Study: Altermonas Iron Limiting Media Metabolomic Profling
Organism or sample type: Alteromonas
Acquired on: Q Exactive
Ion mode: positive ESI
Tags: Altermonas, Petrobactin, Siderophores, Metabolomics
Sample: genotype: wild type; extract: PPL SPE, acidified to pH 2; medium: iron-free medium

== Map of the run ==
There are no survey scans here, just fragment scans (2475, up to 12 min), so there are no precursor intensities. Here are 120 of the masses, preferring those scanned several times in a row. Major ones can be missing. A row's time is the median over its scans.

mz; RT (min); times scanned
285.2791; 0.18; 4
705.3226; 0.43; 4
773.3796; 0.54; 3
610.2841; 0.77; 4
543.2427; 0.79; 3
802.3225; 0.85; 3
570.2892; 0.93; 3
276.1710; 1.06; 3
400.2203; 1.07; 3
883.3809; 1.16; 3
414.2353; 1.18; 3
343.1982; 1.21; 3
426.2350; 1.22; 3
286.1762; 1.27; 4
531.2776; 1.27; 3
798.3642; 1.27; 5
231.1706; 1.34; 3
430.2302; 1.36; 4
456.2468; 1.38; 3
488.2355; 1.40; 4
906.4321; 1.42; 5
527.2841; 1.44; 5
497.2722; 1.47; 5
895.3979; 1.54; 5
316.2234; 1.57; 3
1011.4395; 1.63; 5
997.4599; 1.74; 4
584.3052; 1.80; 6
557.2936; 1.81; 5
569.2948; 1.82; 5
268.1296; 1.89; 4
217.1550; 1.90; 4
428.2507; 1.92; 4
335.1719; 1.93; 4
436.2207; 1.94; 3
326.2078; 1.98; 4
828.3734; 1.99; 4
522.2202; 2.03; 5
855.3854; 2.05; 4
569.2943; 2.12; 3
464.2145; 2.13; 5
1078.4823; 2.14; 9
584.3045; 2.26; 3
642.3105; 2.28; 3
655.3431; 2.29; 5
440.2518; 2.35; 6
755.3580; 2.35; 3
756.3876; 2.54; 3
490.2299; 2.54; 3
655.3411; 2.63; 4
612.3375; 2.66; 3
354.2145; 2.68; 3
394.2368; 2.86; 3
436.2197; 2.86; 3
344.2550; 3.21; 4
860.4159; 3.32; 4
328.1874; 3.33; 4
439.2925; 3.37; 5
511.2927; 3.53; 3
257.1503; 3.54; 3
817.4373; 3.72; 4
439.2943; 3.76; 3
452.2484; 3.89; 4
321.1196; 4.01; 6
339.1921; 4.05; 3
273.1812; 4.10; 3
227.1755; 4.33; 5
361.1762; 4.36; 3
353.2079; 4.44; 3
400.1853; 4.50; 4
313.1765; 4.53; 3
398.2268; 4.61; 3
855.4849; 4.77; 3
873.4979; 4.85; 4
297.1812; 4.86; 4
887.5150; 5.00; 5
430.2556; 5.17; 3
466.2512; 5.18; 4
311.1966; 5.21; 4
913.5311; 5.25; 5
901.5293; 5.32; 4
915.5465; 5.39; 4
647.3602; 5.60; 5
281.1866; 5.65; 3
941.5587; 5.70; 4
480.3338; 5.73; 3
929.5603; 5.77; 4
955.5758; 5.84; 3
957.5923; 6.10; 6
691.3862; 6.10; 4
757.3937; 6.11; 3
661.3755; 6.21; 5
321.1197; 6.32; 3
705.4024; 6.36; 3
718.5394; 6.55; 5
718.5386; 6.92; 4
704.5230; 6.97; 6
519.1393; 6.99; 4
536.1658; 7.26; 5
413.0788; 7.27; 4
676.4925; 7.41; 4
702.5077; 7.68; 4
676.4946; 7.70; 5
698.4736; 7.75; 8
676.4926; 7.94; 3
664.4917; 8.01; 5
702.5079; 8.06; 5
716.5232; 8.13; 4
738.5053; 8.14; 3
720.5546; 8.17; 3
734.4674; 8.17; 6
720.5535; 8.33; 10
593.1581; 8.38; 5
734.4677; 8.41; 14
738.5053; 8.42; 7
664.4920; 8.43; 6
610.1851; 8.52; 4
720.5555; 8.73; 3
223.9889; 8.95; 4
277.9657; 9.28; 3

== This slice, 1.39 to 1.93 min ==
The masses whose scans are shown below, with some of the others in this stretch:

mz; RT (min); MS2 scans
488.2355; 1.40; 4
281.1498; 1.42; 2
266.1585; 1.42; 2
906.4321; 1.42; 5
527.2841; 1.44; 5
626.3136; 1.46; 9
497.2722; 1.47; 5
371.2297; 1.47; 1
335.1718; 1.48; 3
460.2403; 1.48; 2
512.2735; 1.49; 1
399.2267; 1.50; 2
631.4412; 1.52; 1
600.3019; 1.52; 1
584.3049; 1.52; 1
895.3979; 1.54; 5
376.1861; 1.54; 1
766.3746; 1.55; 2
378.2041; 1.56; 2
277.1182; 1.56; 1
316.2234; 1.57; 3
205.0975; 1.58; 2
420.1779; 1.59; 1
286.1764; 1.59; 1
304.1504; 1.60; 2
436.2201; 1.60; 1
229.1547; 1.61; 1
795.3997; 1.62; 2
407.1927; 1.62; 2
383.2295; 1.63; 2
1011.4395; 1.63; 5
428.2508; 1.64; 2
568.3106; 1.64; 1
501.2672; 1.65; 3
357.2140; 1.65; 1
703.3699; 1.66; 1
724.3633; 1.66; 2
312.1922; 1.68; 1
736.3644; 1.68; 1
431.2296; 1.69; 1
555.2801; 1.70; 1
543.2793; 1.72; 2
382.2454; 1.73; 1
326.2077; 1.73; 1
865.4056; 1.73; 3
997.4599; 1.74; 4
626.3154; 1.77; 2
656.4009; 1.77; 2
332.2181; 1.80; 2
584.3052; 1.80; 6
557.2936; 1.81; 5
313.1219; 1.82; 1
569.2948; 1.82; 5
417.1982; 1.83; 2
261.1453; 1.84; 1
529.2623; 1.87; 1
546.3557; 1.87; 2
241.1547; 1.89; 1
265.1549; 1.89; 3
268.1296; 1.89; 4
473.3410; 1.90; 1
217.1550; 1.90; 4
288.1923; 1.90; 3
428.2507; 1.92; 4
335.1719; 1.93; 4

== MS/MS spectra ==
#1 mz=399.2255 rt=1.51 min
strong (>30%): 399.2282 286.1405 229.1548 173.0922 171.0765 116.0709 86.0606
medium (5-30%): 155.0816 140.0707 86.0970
By mass alone: 173.0922 C7H13N2O3+, 171.0765 C7H11N2O3+, 140.0707 C7H10NO2+, 116.0709 C5H10NO2+, 86.0970 C5H12N+, 86.0606 C4H8NO+. Commonly read as 86.0970 (leucine or isoleucine immonium), though other structures fit. Formula candidates: C18H31N4O6+ 0.18.

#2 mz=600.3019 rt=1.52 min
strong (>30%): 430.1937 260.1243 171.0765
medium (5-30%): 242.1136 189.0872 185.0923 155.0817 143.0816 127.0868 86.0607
Likely formula C25H41N7O10 ([M+H]+, ion C25H42N7O10+). (p = 0.81).
Peaks:
- m/z 86.0607 C4H8NO+
- m/z 127.0868 C6H11N2O+
- m/z 143.0816 C6H11N2O2+
- m/z 155.0817 C7H11N2O2+
- m/z 171.0765 C7H11N2O3+
- m/z 185.0923 C8H13N2O3+
- m/z 189.0872 C7H13N2O4+
- m/z 242.1136 C10H16N3O4+
- m/z 260.1243 C10H18N3O5+
- m/z 430.1937 C17H28N5O8+

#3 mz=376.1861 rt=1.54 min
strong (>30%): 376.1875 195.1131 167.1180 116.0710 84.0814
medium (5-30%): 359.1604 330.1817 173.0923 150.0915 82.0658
Likely formula C19H25N3O5 ([M+H]+, ion C19H26N3O5+). (p = 0.76).
Peaks:
- m/z 82.0658 C5H8N+
- m/z 84.0814 C5H10N+
- m/z 116.0710 C5H10NO2+
- m/z 150.0915 C9H12NO+
- m/z 167.1180 C9H15N2O+
- m/z 173.0923 C7H13N2O3+
- m/z 195.1131 C10H15N2O2+
- m/z 330.1817 C18H24N3O3+ (CH2O2 lost)
- m/z 359.1604 C19H23N2O5+ (NH3 lost)
- m/z 376.1875 precursor

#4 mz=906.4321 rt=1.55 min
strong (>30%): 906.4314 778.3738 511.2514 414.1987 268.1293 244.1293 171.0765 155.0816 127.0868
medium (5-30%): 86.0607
Best ion formula, uncertain: C39H60N11O14+. (p = 0.52).
Peaks:
- m/z 86.0607 C4H8NO+
- m/z 127.0868 C6H11N2O+
- m/z 155.0816 C7H11N2O2+
- m/z 171.0765 C7H11N2O3+
- m/z 244.1293 C10H18N3O4+
- m/z 268.1293 C12H18N3O4+
- m/z 906.4314 precursor

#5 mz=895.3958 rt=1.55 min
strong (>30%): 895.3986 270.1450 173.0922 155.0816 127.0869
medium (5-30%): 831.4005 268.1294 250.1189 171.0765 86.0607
[M+H]+ of C38H58N10O13S; a weak lead is CSCCC(NC(=O)C1CCCN1C(=O)CNC(=O)C1CC(O)CN1C(=O)C1CCCN1C(=O)CNC(=O)C1CC(O)CN1C(=O)C1CCCN1C(=O)CN)C(=O)NCC(=O)O or something close to it. (p = 0.52).
Peaks:
- m/z 86.0607 C4H8NO+
- m/z 127.0869 C6H11N2O+
- m/z 155.0816 C7H11N2O2+
- m/z 171.0765 C7H11N2O3+
- m/z 173.0922 C7H13N2O3+
- m/z 895.3986 precursor

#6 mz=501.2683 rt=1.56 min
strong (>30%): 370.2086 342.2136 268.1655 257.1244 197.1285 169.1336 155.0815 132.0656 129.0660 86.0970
Likely formula C21H36N6O8 ([M+H]+, ion C21H37N6O8+). (p = 0.81).
Peaks:
- m/z 86.0970 C5H12N+
- m/z 129.0660 C5H9N2O2+
- m/z 132.0656 C5H10NO3+
- m/z 155.0815 C7H11N2O2+
- m/z 169.1336 C9H17N2O+
- m/z 197.1285 C10H17N2O2+
- m/z 268.1655 C13H22N3O3+
- m/z 370.2086 C16H28N5O5+

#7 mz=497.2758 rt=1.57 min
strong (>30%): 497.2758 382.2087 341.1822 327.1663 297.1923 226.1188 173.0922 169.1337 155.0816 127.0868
By mass alone: 173.0922 C7H13N2O3+, 155.0816 C7H11N2O2+, 127.0868 C6H11N2O+.

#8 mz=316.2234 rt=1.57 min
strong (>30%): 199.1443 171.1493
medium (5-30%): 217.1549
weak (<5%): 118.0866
[M+H]+ of C15H29N3O4; a weak lead is CC(C)C(N)C(=O)NC(C(=O)NC(C(=O)O)C(C)C)C(C)C or something close to it. (p = 0.51).
Peaks:
- m/z 171.1493 C9H19N2O+
- m/z 199.1443 C10H19N2O2+
- m/z 217.1549 C10H21N2O3+ (C5H9NO lost)
Possible structures for C15H29N3O4 [M+H]+ (probability):
- 0.44 CC(C)C(N)C(=O)NC(C(=O)NC(C(=O)O)C(C)C)C(C)C
- 0.56 none of these

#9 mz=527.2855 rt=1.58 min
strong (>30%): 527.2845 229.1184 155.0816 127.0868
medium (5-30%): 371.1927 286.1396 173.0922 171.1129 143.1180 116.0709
Best ion formula, uncertain: C23H39N6O8+. (p = 0.51).
Peaks:
- m/z 116.0709 C5H10NO2+
- m/z 127.0868 C6H11N2O+
- m/z 143.1180 C7H15N2O+
- m/z 155.0816 C7H11N2O2+
- m/z 171.1129 C8H15N2O2+
- m/z 173.0922 C7H13N2O3+
- m/z 229.1184 C10H17N2O4+
- m/z 286.1396 C12H20N3O5+
- m/z 371.1927 C16H27N4O6+
- m/z 527.2845 precursor

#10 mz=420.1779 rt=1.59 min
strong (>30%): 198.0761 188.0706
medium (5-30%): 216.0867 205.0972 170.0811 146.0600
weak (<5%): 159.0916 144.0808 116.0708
Best ion formula, uncertain: C20H26N3O7+. (p = 0.69). Likely class: Carboxylic acids and derivatives.
Peaks:
- m/z 146.0600 C9H8NO+
- m/z 170.0811 C8H12NO3+
- m/z 188.0706 C11H10NO2+
- m/z 198.0761 C9H12NO4+
- m/z 205.0972 C11H13N2O2+
- m/z 216.0867 C9H14NO5+

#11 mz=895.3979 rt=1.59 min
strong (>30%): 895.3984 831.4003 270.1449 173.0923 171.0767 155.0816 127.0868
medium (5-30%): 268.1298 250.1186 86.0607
[M+H]+ of C38H58N10O13S; a weak lead is CSCCC(NC(=O)C1CCCN1C(=O)CNC(=O)C1CC(O)CN1C(=O)C1CCCN1C(=O)CNC(=O)C1CC(O)CN1C(=O)C1CCCN1C(=O)CN)C(=O)NCC(=O)O or something close to it. (p = 0.52).
Peaks:
- m/z 86.0607 C4H8NO+
- m/z 127.0868 C6H11N2O+
- m/z 155.0816 C7H11N2O2+
- m/z 171.0767 C7H11N2O3+
- m/z 173.0923 C7H13N2O3+
- m/z 895.3984 precursor

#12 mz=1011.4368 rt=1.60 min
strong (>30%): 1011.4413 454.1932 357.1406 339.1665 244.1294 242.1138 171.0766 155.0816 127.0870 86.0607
By mass alone: 171.0766 C7H11N2O3+, 155.0816 C7H11N2O2+, 127.0870 C6H11N2O+, 86.0607 C4H8NO+.

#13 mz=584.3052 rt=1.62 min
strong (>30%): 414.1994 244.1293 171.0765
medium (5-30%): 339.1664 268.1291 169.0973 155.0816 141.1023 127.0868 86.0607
Best ion formula, uncertain: C25H42N7O9+. (p = 0.64).
Peaks:
- m/z 86.0607 C4H8NO+
- m/z 127.0868 C6H11N2O+
- m/z 141.1023 C7H13N2O+
- m/z 155.0816 C7H11N2O2+
- m/z 169.0973 C8H13N2O2+
- m/z 171.0765 C7H11N2O3+
- m/z 244.1293 C10H18N3O4+
- m/z 268.1291 C12H18N3O4+
- m/z 414.1994 C17H28N5O7+

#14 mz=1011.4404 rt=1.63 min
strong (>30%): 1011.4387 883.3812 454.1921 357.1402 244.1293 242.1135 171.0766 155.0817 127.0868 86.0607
By mass alone: 171.0766 C7H11N2O3+, 155.0817 C7H11N2O2+, 127.0868 C6H11N2O+, 86.0607 C4H8NO+.

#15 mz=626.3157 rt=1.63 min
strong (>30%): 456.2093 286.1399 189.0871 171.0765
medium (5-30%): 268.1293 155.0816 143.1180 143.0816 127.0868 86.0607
Best ion formula, uncertain: C27H44N7O10+. (p = 0.66).
Peaks:
- m/z 86.0607 C4H8NO+
- m/z 127.0868 C6H11N2O+
- m/z 143.0816 C6H11N2O2+
- m/z 143.1180 C7H15N2O+
- m/z 155.0816 C7H11N2O2+
- m/z 171.0765 C7H11N2O3+
- m/z 189.0871 C7H13N2O4+
- m/z 268.1293 C12H18N3O4+
- m/z 286.1399 C12H20N3O5+
- m/z 456.2093 C19H30N5O8+

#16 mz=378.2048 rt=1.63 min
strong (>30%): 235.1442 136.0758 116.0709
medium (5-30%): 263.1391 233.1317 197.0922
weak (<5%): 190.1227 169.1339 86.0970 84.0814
Likely formula C19H27N3O5 ([M+H]+, ion C19H28N3O5+). (p = 0.97). Likely class: Carboxylic acids and derivatives.
Peaks:
- m/z 86.0970 C5H12N+
- m/z 116.0709 C5H10NO2+
- m/z 136.0758 C8H10NO+
- m/z 190.1227 C12H16NO+
- m/z 197.0922 C9H13N2O3+
- m/z 233.1317 C18H17+
- m/z 235.1442 C13H19N2O2+
- m/z 263.1391 C14H19N2O3+
Possible structures for C19H27N3O5 [M+H]+ (probability):
- 0.27 Val-Tyr-Pro, CC(C)C(N)C(=O)NC(Cc1ccc(O)cc1)C(=O)N1CCCC1C(=O)O
- 0.20 Tyr-Val-Pro, CC(C)C(NC(=O)C(N)Cc1ccc(O)cc1)C(=O)N1CCCC1C(=O)O
- 0.53 none of these

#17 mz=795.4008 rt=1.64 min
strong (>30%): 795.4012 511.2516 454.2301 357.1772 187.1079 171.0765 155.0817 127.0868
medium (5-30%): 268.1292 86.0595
Best ion formula, uncertain: C34H55N10O12+. (p = 0.59).
Peaks:
- m/z 86.0595 C4H8NO+
- m/z 127.0868 C6H11N2O+
- m/z 155.0817 C7H11N2O2+
- m/z 171.0765 C7H11N2O3+
- m/z 187.1079 C8H15N2O3+
- m/z 268.1292 C12H18N3O4+
- m/z 795.4012 precursor

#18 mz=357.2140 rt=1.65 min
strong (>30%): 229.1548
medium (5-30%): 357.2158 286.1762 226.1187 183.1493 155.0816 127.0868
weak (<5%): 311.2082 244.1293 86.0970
[M+H]+ of C16H28N4O5; a weak lead is CCC(C)C(NC(=O)C1CCCN1C(=O)CNC(=O)C(C)N)C(=O)O or something close to it. (p = 0.52). Likely class: Polypeptides.
Peaks:
- m/z 86.0970 C5H12N+
- m/z 127.0868 C6H11N2O+
- m/z 155.0816 C7H11N2O2+
- m/z 183.1493 C10H19N2O+
- m/z 226.1187 C10H16N3O3+
- m/z 229.1548 C11H21N2O3+
- m/z 244.1293 C10H18N3O4+
- m/z 286.1762 C13H24N3O4+ (C3H5NO lost)
- m/z 311.2082 C15H27N4O3+ (CH2O2 lost)
- m/z 357.2158 precursor
Possible structures for C16H28N4O5 [M+H]+ (probability):
- 0.34 CCC(C)C(NC(=O)C1CCCN1C(=O)CNC(=O)C(C)N)C(=O)O
- 0.04 CC(C)CC(NC(=O)C1CCCN1C(=O)CNC(=O)C(C)N)C(=O)O (in silico)
- 0.62 none of these

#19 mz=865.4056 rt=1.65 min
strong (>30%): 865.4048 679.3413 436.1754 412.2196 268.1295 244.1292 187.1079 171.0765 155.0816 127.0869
By mass alone: 171.0765 C7H11N2O3+, 155.0816 C7H11N2O2+, 127.0869 C6H11N2O+.

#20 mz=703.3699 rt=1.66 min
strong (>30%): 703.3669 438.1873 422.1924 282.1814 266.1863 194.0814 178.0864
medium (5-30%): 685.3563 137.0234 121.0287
Formula candidates: C40H49F2N4O5+ 0.28; C39H51N4O8+ 0.10.

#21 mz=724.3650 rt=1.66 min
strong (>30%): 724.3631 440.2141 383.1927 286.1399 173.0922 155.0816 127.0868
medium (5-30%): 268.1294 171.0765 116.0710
Best ion formula, uncertain: C31H50N9O11+. (p = 0.51).
Peaks:
- m/z 116.0710 C5H10NO2+
- m/z 127.0868 C6H11N2O+
- m/z 155.0816 C7H11N2O2+
- m/z 171.0765 C7H11N2O3+
- m/z 173.0922 C7H13N2O3+
- m/z 268.1294 C12H18N3O4+
- m/z 286.1399 C12H20N3O5+
- m/z 724.3631 precursor

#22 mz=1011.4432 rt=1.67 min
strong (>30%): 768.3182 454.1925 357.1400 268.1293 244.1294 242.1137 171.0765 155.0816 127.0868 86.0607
By mass alone: 171.0765 C7H11N2O3+, 155.0816 C7H11N2O2+, 127.0868 C6H11N2O+, 86.0607 C4H8NO+.

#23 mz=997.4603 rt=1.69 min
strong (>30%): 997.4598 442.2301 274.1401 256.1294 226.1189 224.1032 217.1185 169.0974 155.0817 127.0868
By mass alone: 169.0974 C8H13N2O2+, 155.0817 C7H11N2O2+, 127.0868 C6H11N2O+.

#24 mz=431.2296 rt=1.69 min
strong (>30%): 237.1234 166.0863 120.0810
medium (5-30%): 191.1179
Best ion formula, uncertain: C22H31N4O5+. (p = 0.67).
Peaks:
- m/z 120.0810 C8H10N+
- m/z 166.0863 C9H12NO2+
- m/z 191.1179 C11H15N2O+
- m/z 237.1234 C12H17N2O3+

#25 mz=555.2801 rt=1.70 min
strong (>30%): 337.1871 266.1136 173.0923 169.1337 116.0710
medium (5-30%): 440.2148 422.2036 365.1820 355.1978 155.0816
Best ion formula, uncertain: C24H39N6O9+. Another ion of the same compound would help confirm this. (p = 0.81).
Peaks:
- m/z 116.0710 C5H10NO2+
- m/z 155.0816 C7H11N2O2+
- m/z 169.1337 C9H17N2O+
- m/z 173.0923 C7H13N2O3+
- m/z 266.1136 C12H16N3O4+
- m/z 422.2036 C19H28N5O6+
- m/z 440.2148 C19H30N5O7+

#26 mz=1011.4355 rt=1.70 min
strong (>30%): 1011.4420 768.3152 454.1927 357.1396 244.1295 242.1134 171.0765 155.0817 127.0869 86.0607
By mass alone: 171.0765 C7H11N2O3+, 155.0817 C7H11N2O2+, 127.0869 C6H11N2O+, 86.0607 C4H8NO+.

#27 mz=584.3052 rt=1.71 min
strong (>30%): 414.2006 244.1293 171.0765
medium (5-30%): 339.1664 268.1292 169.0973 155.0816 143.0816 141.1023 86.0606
Best ion formula, uncertain: C25H42N7O9+. (p = 0.64).
Peaks:
- m/z 86.0606 C4H8NO+
- m/z 141.1023 C7H13N2O+
- m/z 143.0816 C6H11N2O2+
- m/z 155.0816 C7H11N2O2+
- m/z 169.0973 C8H13N2O2+
- m/z 171.0765 C7H11N2O3+
- m/z 244.1293 C10H18N3O4+
- m/z 268.1292 C12H18N3O4+

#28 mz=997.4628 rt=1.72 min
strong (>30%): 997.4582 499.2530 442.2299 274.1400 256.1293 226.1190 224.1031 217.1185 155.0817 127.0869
By mass alone: 155.0817 C7H11N2O2+, 127.0869 C6H11N2O+.

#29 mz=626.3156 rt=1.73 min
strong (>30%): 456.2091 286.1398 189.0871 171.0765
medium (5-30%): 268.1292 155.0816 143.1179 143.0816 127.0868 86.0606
Best ion formula, uncertain: C27H44N7O10+. (p = 0.66).
Peaks:
- m/z 86.0606 C4H8NO+
- m/z 127.0868 C6H11N2O+
- m/z 143.0816 C6H11N2O2+
- m/z 143.1179 C7H15N2O+
- m/z 155.0816 C7H11N2O2+
- m/z 171.0765 C7H11N2O3+
- m/z 189.0871 C7H13N2O4+
- m/z 268.1292 C12H18N3O4+
- m/z 286.1398 C12H20N3O5+
- m/z 456.2091 C19H30N5O8+

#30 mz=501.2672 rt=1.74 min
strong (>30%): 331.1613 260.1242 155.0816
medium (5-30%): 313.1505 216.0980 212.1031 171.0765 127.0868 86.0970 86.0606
Likely formula C21H36N6O8 ([M+H]+, ion C21H37N6O8+). (p = 0.88). Likely class: Polypeptides.
Peaks:
- m/z 86.0606 C4H8NO+
- m/z 86.0970 C5H12N+
- m/z 127.0868 C6H11N2O+
- m/z 155.0816 C7H11N2O2+
- m/z 171.0765 C7H11N2O3+
- m/z 212.1031 C9H14N3O3+
- m/z 216.0980 C8H14N3O4+
- m/z 260.1242 C10H18N3O5+
- m/z 313.1505 C13H21N4O5+
- m/z 331.1613 C13H23N4O6+

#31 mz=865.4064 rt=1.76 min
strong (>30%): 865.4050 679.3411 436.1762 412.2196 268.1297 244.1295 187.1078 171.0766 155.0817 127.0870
By mass alone: 171.0766 C7H11N2O3+, 155.0817 C7H11N2O2+, 127.0870 C6H11N2O+.

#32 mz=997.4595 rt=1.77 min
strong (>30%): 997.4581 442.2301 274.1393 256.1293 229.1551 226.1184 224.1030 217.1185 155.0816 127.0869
By mass alone: 155.0816 C7H11N2O2+, 127.0869 C6H11N2O+.

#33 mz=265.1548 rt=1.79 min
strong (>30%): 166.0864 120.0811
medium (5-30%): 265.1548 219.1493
[M+H]+ of C14H20N2O3; a weak lead is 2-(5-aminopentanoylamino)-3-phenylpropanoic acid, NCCCCC(=O)NC(Cc1ccccc1)C(=O)O or something close to it. (p = 0.51). Likely class: Carboxylic acids and derivatives.
Peaks:
- m/z 120.0811 C8H10N+
- m/z 166.0864 C9H12NO2+ (C5H9NO lost)
- m/z 219.1493 C13H19N2O+ (CH2O2 lost)
- m/z 265.1548 precursor
Possible structures for C14H20N2O3 [M+H]+ (probability):
- 0.17 2-(5-aminopentanoylamino)-3-phenylpropanoic acid, NCCCCC(=O)NC(Cc1ccccc1)C(=O)O
- 0.11 2-(4-aminopentanoylamino)-3-phenylpropanoic acid, CC(N)CCC(=O)NC(Cc1ccccc1)C(=O)O
- 0.04 2-[(4-amino-2-methylbutanoyl)amino]-3-phenylpropanoic acid, CC(CCN)C(=O)NC(Cc1ccccc1)C(=O)O
- 0.68 none of these

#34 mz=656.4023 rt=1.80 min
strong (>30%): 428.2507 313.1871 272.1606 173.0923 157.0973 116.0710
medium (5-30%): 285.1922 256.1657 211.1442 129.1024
By mass alone: 173.0923 C7H13N2O3+, 157.0973 C7H13N2O2+, 129.1024 C6H13N2O+, 116.0710 C5H10NO2+.

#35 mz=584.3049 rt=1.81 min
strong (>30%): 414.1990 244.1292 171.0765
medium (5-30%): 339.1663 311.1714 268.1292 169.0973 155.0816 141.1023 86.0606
Best ion formula, uncertain: C25H42N7O9+. (p = 0.64).
Peaks:
- m/z 86.0606 C4H8NO+
- m/z 141.1023 C7H13N2O+
- m/z 155.0816 C7H11N2O2+
- m/z 169.0973 C8H13N2O2+
- m/z 171.0765 C7H11N2O3+
- m/z 244.1292 C10H18N3O4+
- m/z 268.1292 C12H18N3O4+
- m/z 414.1990 C17H28N5O7+

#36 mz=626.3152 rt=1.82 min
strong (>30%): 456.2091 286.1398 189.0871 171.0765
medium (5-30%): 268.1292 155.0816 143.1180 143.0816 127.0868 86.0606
Best ion formula, uncertain: C27H44N7O10+. (p = 0.66).
Peaks:
- m/z 86.0606 C4H8NO+
- m/z 127.0868 C6H11N2O+
- m/z 143.0816 C6H11N2O2+
- m/z 143.1180 C7H15N2O+
- m/z 155.0816 C7H11N2O2+
- m/z 171.0765 C7H11N2O3+
- m/z 189.0871 C7H13N2O4+
- m/z 268.1292 C12H18N3O4+
- m/z 286.1398 C12H20N3O5+
- m/z 456.2091 C19H30N5O8+

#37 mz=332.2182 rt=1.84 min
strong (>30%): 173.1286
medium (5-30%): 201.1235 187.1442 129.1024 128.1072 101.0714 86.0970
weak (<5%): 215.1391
Likely formula C15H29N3O5 ([M+H]+, ion C15H30N3O5+). (p = 0.97).
Peaks:
- m/z 86.0970 C5H12N+
- m/z 101.0714 C4H9N2O+
- m/z 128.1072 C7H14NO+
- m/z 129.1024 C6H13N2O+
- m/z 173.1286 C8H17N2O2+
- m/z 187.1442 C9H19N2O2+
- m/z 201.1235 C9H17N2O3+
Possible structures for C15H29N3O5 [M+H]+ (probability):
- 0.21 Thr-Val-Leu, CC(C)CC(NC(=O)C(NC(=O)C(N)C(C)O)C(C)C)C(=O)O
- 0.09 Thr-Val-Ile, CCC(C)C(NC(=O)C(NC(=O)C(N)C(C)O)C(C)C)C(=O)O
- 0.70 none of these

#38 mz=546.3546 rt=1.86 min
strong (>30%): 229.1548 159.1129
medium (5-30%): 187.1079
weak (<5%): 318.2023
By mass alone: 159.1129 C7H15N2O2+. Formula candidates: C30H48N3O6+ 0.38.

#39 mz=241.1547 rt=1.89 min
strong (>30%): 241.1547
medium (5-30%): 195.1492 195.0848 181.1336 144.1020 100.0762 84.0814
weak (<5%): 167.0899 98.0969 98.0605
Likely formula C12H20N2O3 ([M+H]+, ion C12H21N2O3+). (p = 0.81). Likely class: Carboxylic acids and derivatives.
Peaks:
- m/z 84.0814 C5H10N+
- m/z 98.0605 C5H8NO+
- m/z 98.0969 C6H12N+
- m/z 100.0762 C5H10NO+
- m/z 144.1020 C7H14NO2+ (C5H7NO lost)
- m/z 181.1336 C10H17N2O+ (C2H4O2 lost)
- m/z 195.1492 C11H19N2O+ (CH2O2 lost)
- m/z 241.1547 precursor

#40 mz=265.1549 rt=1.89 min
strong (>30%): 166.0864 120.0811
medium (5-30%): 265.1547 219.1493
[M+H]+ of C14H20N2O3; a weak lead is 2-(5-aminopentanoylamino)-3-phenylpropanoic acid, NCCCCC(=O)NC(Cc1ccccc1)C(=O)O or something close to it. (p = 0.51). Likely class: Carboxylic acids and derivatives.
Peaks:
- m/z 120.0811 C8H10N+
- m/z 166.0864 C9H12NO2+ (C5H9NO lost)
- m/z 219.1493 C13H19N2O+ (CH2O2 lost)
- m/z 265.1547 precursor
Possible structures for C14H20N2O3 [M+H]+ (probability):
- 0.17 2-(5-aminopentanoylamino)-3-phenylpropanoic acid, NCCCCC(=O)NC(Cc1ccccc1)C(=O)O
- 0.11 2-(4-aminopentanoylamino)-3-phenylpropanoic acid, CC(N)CCC(=O)NC(Cc1ccccc1)C(=O)O
- 0.04 2-[(4-amino-2-methylbutanoyl)amino]-3-phenylpropanoic acid, CC(CCN)C(=O)NC(Cc1ccccc1)C(=O)O
- 0.68 none of these

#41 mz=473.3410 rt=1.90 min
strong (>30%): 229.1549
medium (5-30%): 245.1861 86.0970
By mass alone: 86.0970 C5H12N+. Commonly read as 86.0970 (leucine or isoleucine immonium), though other structures fit. Formula candidates: C25H49N2O4S+ 0.43.

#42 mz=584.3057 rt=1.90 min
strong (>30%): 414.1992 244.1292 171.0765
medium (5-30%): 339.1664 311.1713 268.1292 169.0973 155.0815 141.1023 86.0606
Best ion formula, uncertain: C25H42N7O9+. (p = 0.64).
Peaks:
- m/z 86.0606 C4H8NO+
- m/z 141.1023 C7H13N2O+
- m/z 155.0815 C7H11N2O2+
- m/z 169.0973 C8H13N2O2+
- m/z 171.0765 C7H11N2O3+
- m/z 244.1292 C10H18N3O4+
- m/z 268.1292 C12H18N3O4+
- m/z 414.1992 C17H28N5O7+

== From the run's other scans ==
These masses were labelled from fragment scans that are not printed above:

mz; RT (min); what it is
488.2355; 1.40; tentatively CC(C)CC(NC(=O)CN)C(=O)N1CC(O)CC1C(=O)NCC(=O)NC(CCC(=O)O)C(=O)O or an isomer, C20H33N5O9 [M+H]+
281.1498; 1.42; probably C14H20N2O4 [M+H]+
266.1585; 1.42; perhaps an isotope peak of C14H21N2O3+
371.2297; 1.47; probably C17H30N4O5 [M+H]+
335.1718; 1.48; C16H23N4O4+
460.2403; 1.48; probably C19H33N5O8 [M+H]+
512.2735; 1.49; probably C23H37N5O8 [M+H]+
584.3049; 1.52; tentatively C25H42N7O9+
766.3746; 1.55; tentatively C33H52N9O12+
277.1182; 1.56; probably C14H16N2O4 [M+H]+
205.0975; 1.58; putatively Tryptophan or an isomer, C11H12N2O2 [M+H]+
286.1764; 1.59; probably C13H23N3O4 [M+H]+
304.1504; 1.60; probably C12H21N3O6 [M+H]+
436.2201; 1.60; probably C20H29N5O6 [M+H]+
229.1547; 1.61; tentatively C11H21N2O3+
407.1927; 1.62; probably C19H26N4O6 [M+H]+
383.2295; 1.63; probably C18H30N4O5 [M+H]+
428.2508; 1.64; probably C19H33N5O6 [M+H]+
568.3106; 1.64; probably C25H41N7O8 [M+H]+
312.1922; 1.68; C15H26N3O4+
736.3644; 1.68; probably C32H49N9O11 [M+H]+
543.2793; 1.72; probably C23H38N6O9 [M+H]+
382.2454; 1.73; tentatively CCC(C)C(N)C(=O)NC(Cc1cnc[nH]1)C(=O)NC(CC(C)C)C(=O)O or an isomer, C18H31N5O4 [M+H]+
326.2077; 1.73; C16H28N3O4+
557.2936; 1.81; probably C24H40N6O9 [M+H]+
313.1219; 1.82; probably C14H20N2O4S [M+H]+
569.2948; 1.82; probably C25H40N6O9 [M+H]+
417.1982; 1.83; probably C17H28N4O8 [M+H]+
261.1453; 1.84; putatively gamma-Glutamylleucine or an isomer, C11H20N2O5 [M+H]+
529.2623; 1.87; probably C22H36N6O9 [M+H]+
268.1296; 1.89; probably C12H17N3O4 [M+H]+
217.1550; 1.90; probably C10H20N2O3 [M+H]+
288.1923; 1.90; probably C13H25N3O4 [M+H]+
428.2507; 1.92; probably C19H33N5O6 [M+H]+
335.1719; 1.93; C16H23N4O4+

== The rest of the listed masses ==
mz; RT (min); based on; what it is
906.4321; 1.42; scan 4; tentatively C39H60N11O14+
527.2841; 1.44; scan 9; tentatively C23H39N6O8+
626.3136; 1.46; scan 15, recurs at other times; tentatively C27H44N7O10+ (perhaps background, or a peak's tail)
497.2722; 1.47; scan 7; unassigned
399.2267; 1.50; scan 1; unassigned
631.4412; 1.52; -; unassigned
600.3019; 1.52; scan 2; probably C25H41N7O10 [M+H]+
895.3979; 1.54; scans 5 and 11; tentatively CSCCC(NC(=O)C1CCCN1C(=O)CNC(=O)C1CC(O)CN1C(=O)C1CCCN1C(=O)CNC(=O)C1CC(O)CN1C(=O)C1CCCN1C(=O)CN)C(=O)NCC(=O)O or an isomer, C38H58N10O13S [M+H]+
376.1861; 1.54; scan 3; probably C19H25N3O5 [M+H]+
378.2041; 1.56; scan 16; probably C19H27N3O5 [M+H]+
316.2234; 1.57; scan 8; tentatively CC(C)C(N)C(=O)NC(C(=O)NC(C(=O)O)C(C)C)C(C)C or an isomer, C15H29N3O4 [M+H]+
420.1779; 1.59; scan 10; tentatively C20H26N3O7+
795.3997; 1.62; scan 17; tentatively C34H55N10O12+
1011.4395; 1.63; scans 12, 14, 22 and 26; unassigned
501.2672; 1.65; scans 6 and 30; probably C21H36N6O8 [M+H]+
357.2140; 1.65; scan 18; tentatively CCC(C)C(NC(=O)C1CCCN1C(=O)CNC(=O)C(C)N)C(=O)O or an isomer, C16H28N4O5 [M+H]+
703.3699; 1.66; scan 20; unassigned
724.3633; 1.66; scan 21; tentatively C31H50N9O11+
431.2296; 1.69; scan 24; tentatively C22H31N4O5+
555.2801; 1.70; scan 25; tentatively C24H39N6O9+
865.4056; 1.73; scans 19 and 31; unassigned
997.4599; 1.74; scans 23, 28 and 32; unassigned
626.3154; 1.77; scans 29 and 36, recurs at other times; tentatively C27H44N7O10+ (perhaps background, or a peak's tail)
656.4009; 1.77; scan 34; unassigned
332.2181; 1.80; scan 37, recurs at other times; probably C15H29N3O5 [M+H]+ (perhaps background, or a peak's tail)
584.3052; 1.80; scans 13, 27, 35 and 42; tentatively C25H42N7O9+
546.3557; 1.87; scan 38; unassigned
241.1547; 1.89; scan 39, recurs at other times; probably C12H20N2O3 [M+H]+ (perhaps background, or a peak's tail)
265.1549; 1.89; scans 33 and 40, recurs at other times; tentatively 2-(5-aminopentanoylamino)-3-phenylpropanoic acid or an isomer, C14H20N2O3 [M+H]+ (perhaps background, or a peak's tail)
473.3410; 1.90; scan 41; unassigned